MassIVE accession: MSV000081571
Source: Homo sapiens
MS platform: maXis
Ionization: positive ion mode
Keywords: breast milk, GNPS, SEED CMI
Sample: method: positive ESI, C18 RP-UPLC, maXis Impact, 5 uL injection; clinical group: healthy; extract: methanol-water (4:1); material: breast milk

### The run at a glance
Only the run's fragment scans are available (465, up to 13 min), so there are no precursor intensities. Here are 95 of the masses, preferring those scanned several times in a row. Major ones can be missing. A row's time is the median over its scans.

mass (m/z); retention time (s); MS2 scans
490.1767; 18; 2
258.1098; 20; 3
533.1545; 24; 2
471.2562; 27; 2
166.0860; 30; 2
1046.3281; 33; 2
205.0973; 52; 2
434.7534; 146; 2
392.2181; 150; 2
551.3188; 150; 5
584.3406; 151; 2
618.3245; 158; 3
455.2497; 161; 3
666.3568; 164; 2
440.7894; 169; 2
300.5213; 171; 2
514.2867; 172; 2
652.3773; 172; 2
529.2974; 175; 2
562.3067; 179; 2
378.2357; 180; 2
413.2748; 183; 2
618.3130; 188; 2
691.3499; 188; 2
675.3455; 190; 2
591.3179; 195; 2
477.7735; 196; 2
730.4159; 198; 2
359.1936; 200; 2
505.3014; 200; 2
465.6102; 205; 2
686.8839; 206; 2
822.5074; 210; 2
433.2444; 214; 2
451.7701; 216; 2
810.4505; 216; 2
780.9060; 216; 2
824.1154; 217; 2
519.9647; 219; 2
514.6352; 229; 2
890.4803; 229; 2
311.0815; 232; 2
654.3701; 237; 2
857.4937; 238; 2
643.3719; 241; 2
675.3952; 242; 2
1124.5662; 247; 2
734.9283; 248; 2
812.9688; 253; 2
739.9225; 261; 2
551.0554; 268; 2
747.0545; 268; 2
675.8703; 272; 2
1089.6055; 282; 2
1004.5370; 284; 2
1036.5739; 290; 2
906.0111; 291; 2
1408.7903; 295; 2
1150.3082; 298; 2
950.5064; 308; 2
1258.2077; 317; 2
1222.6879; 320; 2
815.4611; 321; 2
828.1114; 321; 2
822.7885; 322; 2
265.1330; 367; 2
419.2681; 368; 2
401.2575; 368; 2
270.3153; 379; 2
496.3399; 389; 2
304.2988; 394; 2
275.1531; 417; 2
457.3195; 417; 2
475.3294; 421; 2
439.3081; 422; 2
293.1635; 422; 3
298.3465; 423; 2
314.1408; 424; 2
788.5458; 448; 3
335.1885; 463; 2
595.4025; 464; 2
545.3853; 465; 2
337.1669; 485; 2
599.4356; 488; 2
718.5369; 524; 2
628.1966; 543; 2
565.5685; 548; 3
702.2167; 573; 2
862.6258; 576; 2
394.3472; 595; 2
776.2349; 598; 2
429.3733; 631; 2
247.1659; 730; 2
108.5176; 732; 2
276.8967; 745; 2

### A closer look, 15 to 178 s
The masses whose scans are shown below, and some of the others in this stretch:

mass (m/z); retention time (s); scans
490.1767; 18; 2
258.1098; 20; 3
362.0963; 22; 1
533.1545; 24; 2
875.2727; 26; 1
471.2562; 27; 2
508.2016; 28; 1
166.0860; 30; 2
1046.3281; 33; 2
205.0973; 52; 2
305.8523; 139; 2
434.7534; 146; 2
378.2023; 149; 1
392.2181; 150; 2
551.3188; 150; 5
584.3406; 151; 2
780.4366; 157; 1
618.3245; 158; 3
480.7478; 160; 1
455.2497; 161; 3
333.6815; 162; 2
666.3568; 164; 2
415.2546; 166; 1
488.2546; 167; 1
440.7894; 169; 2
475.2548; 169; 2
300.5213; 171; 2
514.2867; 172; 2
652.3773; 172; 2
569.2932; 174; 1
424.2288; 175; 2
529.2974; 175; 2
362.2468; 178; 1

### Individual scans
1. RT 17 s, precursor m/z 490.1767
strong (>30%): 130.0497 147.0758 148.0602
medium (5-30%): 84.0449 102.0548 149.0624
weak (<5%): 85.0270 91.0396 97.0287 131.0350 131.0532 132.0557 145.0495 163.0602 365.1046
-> Likely magnesium adduct ion: MgC17H30N4O11+. (p = 0.56)

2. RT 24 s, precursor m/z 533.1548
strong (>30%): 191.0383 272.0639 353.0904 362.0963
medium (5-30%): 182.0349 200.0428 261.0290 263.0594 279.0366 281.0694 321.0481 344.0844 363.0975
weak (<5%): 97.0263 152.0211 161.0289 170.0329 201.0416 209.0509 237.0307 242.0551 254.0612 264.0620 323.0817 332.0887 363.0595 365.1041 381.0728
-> Mass differences fit C6H12O6 to 353.0904. Formula candidates: C20H29N4O11S+, score 0.14. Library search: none.

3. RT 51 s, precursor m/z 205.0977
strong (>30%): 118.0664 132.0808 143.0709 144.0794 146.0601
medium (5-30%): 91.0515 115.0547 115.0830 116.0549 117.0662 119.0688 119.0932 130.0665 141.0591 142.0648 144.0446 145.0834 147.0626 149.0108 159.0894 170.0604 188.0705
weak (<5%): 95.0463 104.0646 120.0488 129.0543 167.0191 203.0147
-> Ion formula C11H13N2O2+; adduct and structure open. A better scan would help confirm this.

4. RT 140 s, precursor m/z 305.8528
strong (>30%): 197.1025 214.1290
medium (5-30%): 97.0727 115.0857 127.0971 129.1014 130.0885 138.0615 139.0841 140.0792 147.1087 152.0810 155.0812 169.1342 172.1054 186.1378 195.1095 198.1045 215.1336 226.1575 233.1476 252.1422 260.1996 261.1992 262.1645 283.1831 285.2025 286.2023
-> No formula scored well. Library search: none.

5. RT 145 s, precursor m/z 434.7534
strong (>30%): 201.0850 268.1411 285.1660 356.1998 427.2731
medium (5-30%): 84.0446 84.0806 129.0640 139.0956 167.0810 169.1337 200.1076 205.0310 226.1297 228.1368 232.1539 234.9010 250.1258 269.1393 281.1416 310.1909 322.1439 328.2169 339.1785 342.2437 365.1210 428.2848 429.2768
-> By mass alone: 169.1337 C9H17N2O+, 84.0806 C5H10N+, 84.0446 C4H6NO+. No formula scored well. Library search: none.

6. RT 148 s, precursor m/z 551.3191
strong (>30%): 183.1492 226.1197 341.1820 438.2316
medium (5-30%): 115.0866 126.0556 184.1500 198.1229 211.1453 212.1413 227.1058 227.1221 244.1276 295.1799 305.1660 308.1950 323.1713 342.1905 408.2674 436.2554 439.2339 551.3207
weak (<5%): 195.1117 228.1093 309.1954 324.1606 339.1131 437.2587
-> C26H43N6O7+; most likely C26H42N6O7 as [M+H]+. No structure assigned. (p = 0.98). Likely class: Polypeptides.
Possible structures for C26H42N6O7 [M+H]+ (probability): CCC(C)C(N)C(=O)N1CCCC1C(=O)N1CCCC1C(=O)NC(CCC(N)=O)C(=O)N1CCCC1C(=O)O (in silico) 0.08; CC(C)CC(N)C(=O)N1CCCC1C(=O)N1CCCC1C(=O)NC(CCC(N)=O)C(=O)N1CCCC1C(=O)O (in silico) 0.04; not listed 0.88
Fragment ions: 115.0866 C5H11N2O+; 126.0556 C6H8NO2+; 198.1229 C9H16N3O2+; 227.1058 C15H15O2+; 295.1799 C19H23N2O+; 323.1713 C15H23N4O4+; 341.1820 C15H25N4O5+; 436.2554 C21H34N5O5+; 551.3207 C26H43N6O7+ (precursor)

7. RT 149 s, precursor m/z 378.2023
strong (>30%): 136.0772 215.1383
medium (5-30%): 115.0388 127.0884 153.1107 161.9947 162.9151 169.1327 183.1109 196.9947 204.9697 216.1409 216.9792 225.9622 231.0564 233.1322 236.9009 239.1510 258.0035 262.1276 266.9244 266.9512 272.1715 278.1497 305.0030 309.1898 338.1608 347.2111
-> [M+H]+ of C19H27N3O5; a weak lead is Tyr-Pro-Val, CC(C)C(NC(=O)C1CCCN1C(=O)C(N)Cc1ccc(O)cc1)C(=O)O or something close to it. (p = 0.50). Likely class: Carboxylic acids and derivatives.
Possible structures for C19H27N3O5 [M+H]+ (probability): Tyr-Pro-Val, CC(C)C(NC(=O)C1CCCN1C(=O)C(N)Cc1ccc(O)cc1)C(=O)O 0.40; not listed 0.60
Fragment ions: 115.0388 C5H7O3+; 169.1327 C9H17N2O+; 215.1383 C10H19N2O3+; 233.1322 C18H17+; 278.1497 C14H20N3O3+

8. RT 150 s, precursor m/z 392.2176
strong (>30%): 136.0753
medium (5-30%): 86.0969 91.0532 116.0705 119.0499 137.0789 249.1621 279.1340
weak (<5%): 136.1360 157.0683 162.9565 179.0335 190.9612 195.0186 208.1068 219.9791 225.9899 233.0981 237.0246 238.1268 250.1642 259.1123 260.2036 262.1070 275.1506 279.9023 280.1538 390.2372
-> C20H30N3O5+; most likely C20H29N3O5 as [M+H]+. No structure assigned. (p = 0.94). Likely class: Carboxylic acids and derivatives.
Possible structures for C20H29N3O5 [M+H]+ (probability): Leu-Tyr-Pro, CC(C)CC(N)C(=O)NC(Cc1ccc(O)cc1)C(=O)N1CCCC1C(=O)O 0.06; Ile-Tyr-Pro, CCC(C)C(N)C(=O)NC(Cc1ccc(O)cc1)C(=O)N1CCCC1C(=O)O 0.04; not listed 0.90
Fragment ions: 86.0969 C5H12N+; 91.0532 C7H7+; 116.0705 C5H10NO2+; 119.0499 C8H7O+; 136.0753 C8H10NO+; 279.1340 C14H19N2O4+

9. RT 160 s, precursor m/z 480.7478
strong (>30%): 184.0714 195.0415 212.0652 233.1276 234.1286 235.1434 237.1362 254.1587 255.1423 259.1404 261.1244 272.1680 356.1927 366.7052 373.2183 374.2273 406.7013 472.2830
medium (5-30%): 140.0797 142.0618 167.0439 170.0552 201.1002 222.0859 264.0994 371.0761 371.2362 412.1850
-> By mass alone: 170.0552 C6H8N3O3+. No formula scored well. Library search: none.

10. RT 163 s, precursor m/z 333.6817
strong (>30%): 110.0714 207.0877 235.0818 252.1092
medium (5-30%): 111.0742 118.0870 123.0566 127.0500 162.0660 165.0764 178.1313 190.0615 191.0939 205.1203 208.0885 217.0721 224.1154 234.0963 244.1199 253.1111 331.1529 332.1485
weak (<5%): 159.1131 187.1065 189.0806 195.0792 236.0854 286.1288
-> By mass alone: 127.0500 C5H7N2O2+, 118.0870 C5H12NO2+. No formula scored well. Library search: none.

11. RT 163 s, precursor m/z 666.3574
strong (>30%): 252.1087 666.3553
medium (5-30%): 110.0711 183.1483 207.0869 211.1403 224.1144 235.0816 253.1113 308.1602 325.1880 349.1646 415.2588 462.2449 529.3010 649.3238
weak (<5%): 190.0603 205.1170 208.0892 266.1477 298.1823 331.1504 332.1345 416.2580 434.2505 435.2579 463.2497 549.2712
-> C29H48N9O9+; most likely C29H47N9O9 as [M+H]+. No structure assigned. (p = 0.87). Likely class: Polypeptides.
Possible structures for C29H47N9O9 [M+H]+ (probability): CCC(C)C(NC(=O)C1CCCN1C(=O)C(CC(N)=O)NC(=O)C(N)Cc1cnc[nH]1)C(=O)NC(CO)C(=O)NC(C(=O)O)C(C)C (in silico) 0.08; CC(C)CC(NC(=O)C1CCCN1C(=O)C(CC(N)=O)NC(=O)C(N)Cc1cnc[nH]1)C(=O)NC(CO)C(=O)NC(C(=O)O)C(C)C (in silico) 0.05; not listed 0.87
Fragment ions: 110.0711 C5H8N3+; 224.1144 C9H14N5O2+; 415.2588 C24H35N2O4+; 666.3553 C29H48N9O9+ (precursor)

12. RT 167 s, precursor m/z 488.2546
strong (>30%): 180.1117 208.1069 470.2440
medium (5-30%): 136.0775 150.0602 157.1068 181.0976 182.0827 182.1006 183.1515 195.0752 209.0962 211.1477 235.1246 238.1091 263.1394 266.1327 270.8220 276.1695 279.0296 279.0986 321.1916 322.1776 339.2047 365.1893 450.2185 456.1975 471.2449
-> C21H38N5O6S+; most likely C21H37N5O6S as [M+H]+. No structure assigned. A better scan would help confirm this. (p = 0.84).
Fragment ions: 181.0976 C9H13N2O2+; 208.1069 C10H14N3O2+; 211.1477 C16H19+; 238.1091 C13H12N5+; 263.1394 C14H19N2O3+; 266.1327 C13H20N3OS+; 276.1695 C15H22N3O2+; 279.0986 C13H15N2O5+; 321.1916 C16H25N4O3+; 339.2047 C13H31N4O4S+; 365.1893 C19H29N2O3S+; 470.2440 C21H36N5O5S+

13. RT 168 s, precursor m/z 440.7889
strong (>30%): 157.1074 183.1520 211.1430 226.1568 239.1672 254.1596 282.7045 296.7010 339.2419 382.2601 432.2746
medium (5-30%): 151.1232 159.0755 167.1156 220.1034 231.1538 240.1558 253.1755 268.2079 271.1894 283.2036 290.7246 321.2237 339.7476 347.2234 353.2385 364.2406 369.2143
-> By mass alone: 159.0755 C6H11N2O3+, 157.1074 C6H13N4O+, 151.1232 C9H15N2+. No formula scored well. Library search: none.

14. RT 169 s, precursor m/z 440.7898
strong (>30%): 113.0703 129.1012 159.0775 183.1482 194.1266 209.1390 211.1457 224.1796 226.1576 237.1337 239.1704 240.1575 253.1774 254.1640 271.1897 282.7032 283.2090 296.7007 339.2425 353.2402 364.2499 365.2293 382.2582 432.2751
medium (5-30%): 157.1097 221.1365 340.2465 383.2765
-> By mass alone: 113.0703 C5H9N2O+. No formula scored well. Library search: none.

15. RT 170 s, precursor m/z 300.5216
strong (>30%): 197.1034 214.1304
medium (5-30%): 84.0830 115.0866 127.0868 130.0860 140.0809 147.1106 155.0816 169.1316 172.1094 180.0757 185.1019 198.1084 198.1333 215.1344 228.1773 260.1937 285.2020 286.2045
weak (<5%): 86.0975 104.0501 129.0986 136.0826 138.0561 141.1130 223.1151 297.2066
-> No formula scored well. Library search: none.

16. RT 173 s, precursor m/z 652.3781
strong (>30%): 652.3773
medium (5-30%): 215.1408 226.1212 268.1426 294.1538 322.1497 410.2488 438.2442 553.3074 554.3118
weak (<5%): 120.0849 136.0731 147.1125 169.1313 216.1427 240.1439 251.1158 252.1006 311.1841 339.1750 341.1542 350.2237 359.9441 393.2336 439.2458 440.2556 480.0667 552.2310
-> By mass alone: 147.1125 C6H15N2O2+. No formula scored well. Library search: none.

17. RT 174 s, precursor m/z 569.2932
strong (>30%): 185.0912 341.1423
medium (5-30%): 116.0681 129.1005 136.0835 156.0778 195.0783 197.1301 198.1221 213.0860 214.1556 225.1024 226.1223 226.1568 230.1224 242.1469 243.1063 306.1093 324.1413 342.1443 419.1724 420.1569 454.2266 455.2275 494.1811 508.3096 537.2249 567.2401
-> C25H41N6O9+; most likely C25H40N6O9 as [M+H]+. No structure assigned. A better scan would help confirm this. (p = 0.91).
Possible structures for C25H40N6O9 [M+H]+ (probability): CCC(C)C(NC(=O)C(CCC(N)=O)NC(=O)C1CCCN1C(=O)C(N)CC(=O)O)C(=O)N1CCCC1C(=O)O (in silico) 0.10; CC(C)CC(NC(=O)C(CCC(N)=O)NC(=O)C1CCCN1C(=O)C(N)CC(=O)O)C(=O)N1CCCC1C(=O)O (in silico) 0.07; not listed 0.83
Fragment ions: 185.0912 C8H13N2O3+; 195.0783 C12H9N3+•; 198.1221 C7H14N6O+•; 213.0860 C9H13N2O4+; 214.1556 C10H20N3O2+; 225.1024 C14H13N2O+; 242.1469 C6H20N5O5+; 243.1063 C8H19O8+; 454.2266 C20H32N5O7+

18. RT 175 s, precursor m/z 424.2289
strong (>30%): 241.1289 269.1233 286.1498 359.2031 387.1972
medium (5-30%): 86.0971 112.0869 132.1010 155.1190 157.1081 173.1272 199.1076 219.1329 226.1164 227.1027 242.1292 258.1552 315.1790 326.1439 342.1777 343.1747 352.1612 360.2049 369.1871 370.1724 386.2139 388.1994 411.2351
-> By mass alone: 157.1081 C6H13N4O+, 86.0971 C5H12N+. No formula scored well. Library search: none.

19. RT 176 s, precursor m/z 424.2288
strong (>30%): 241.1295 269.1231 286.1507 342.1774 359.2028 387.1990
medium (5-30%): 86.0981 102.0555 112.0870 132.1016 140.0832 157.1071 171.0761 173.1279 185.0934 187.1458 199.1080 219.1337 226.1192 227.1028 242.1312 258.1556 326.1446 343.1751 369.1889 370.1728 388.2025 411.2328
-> By mass alone: 171.0761 C7H11N2O3+, 102.0555 C4H8NO2+. No formula scored well. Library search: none.

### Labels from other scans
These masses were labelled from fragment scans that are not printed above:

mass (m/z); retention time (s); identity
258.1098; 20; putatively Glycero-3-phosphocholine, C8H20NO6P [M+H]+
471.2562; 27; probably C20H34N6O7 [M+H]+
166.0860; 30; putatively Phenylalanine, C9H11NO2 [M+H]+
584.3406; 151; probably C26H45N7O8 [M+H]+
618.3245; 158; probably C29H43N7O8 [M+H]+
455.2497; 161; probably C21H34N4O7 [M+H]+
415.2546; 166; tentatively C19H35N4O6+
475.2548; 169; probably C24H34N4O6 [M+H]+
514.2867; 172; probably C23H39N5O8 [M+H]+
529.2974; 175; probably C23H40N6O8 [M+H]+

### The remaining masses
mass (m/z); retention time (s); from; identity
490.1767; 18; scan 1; probably a magnesium adduct ion
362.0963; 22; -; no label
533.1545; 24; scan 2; no label
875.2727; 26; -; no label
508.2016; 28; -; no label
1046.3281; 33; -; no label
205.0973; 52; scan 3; probably C11H13N2O2+
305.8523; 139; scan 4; no label
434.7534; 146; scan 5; no label
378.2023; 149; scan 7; tentatively Tyr-Pro-Val or an isomer, C19H27N3O5 [M+H]+
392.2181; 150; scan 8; probably C20H29N3O5 [M+H]+
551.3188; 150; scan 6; probably C26H42N6O7 [M+H]+
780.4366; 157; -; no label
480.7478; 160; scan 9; no label
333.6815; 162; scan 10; no label
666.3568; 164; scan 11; probably C29H47N9O9 [M+H]+
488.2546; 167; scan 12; probably C21H37N5O6S [M+H]+
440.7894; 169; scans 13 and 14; no label
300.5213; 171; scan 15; no label
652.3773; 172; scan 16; no label
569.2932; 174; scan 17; probably C25H40N6O9 [M+H]+
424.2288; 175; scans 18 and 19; no label
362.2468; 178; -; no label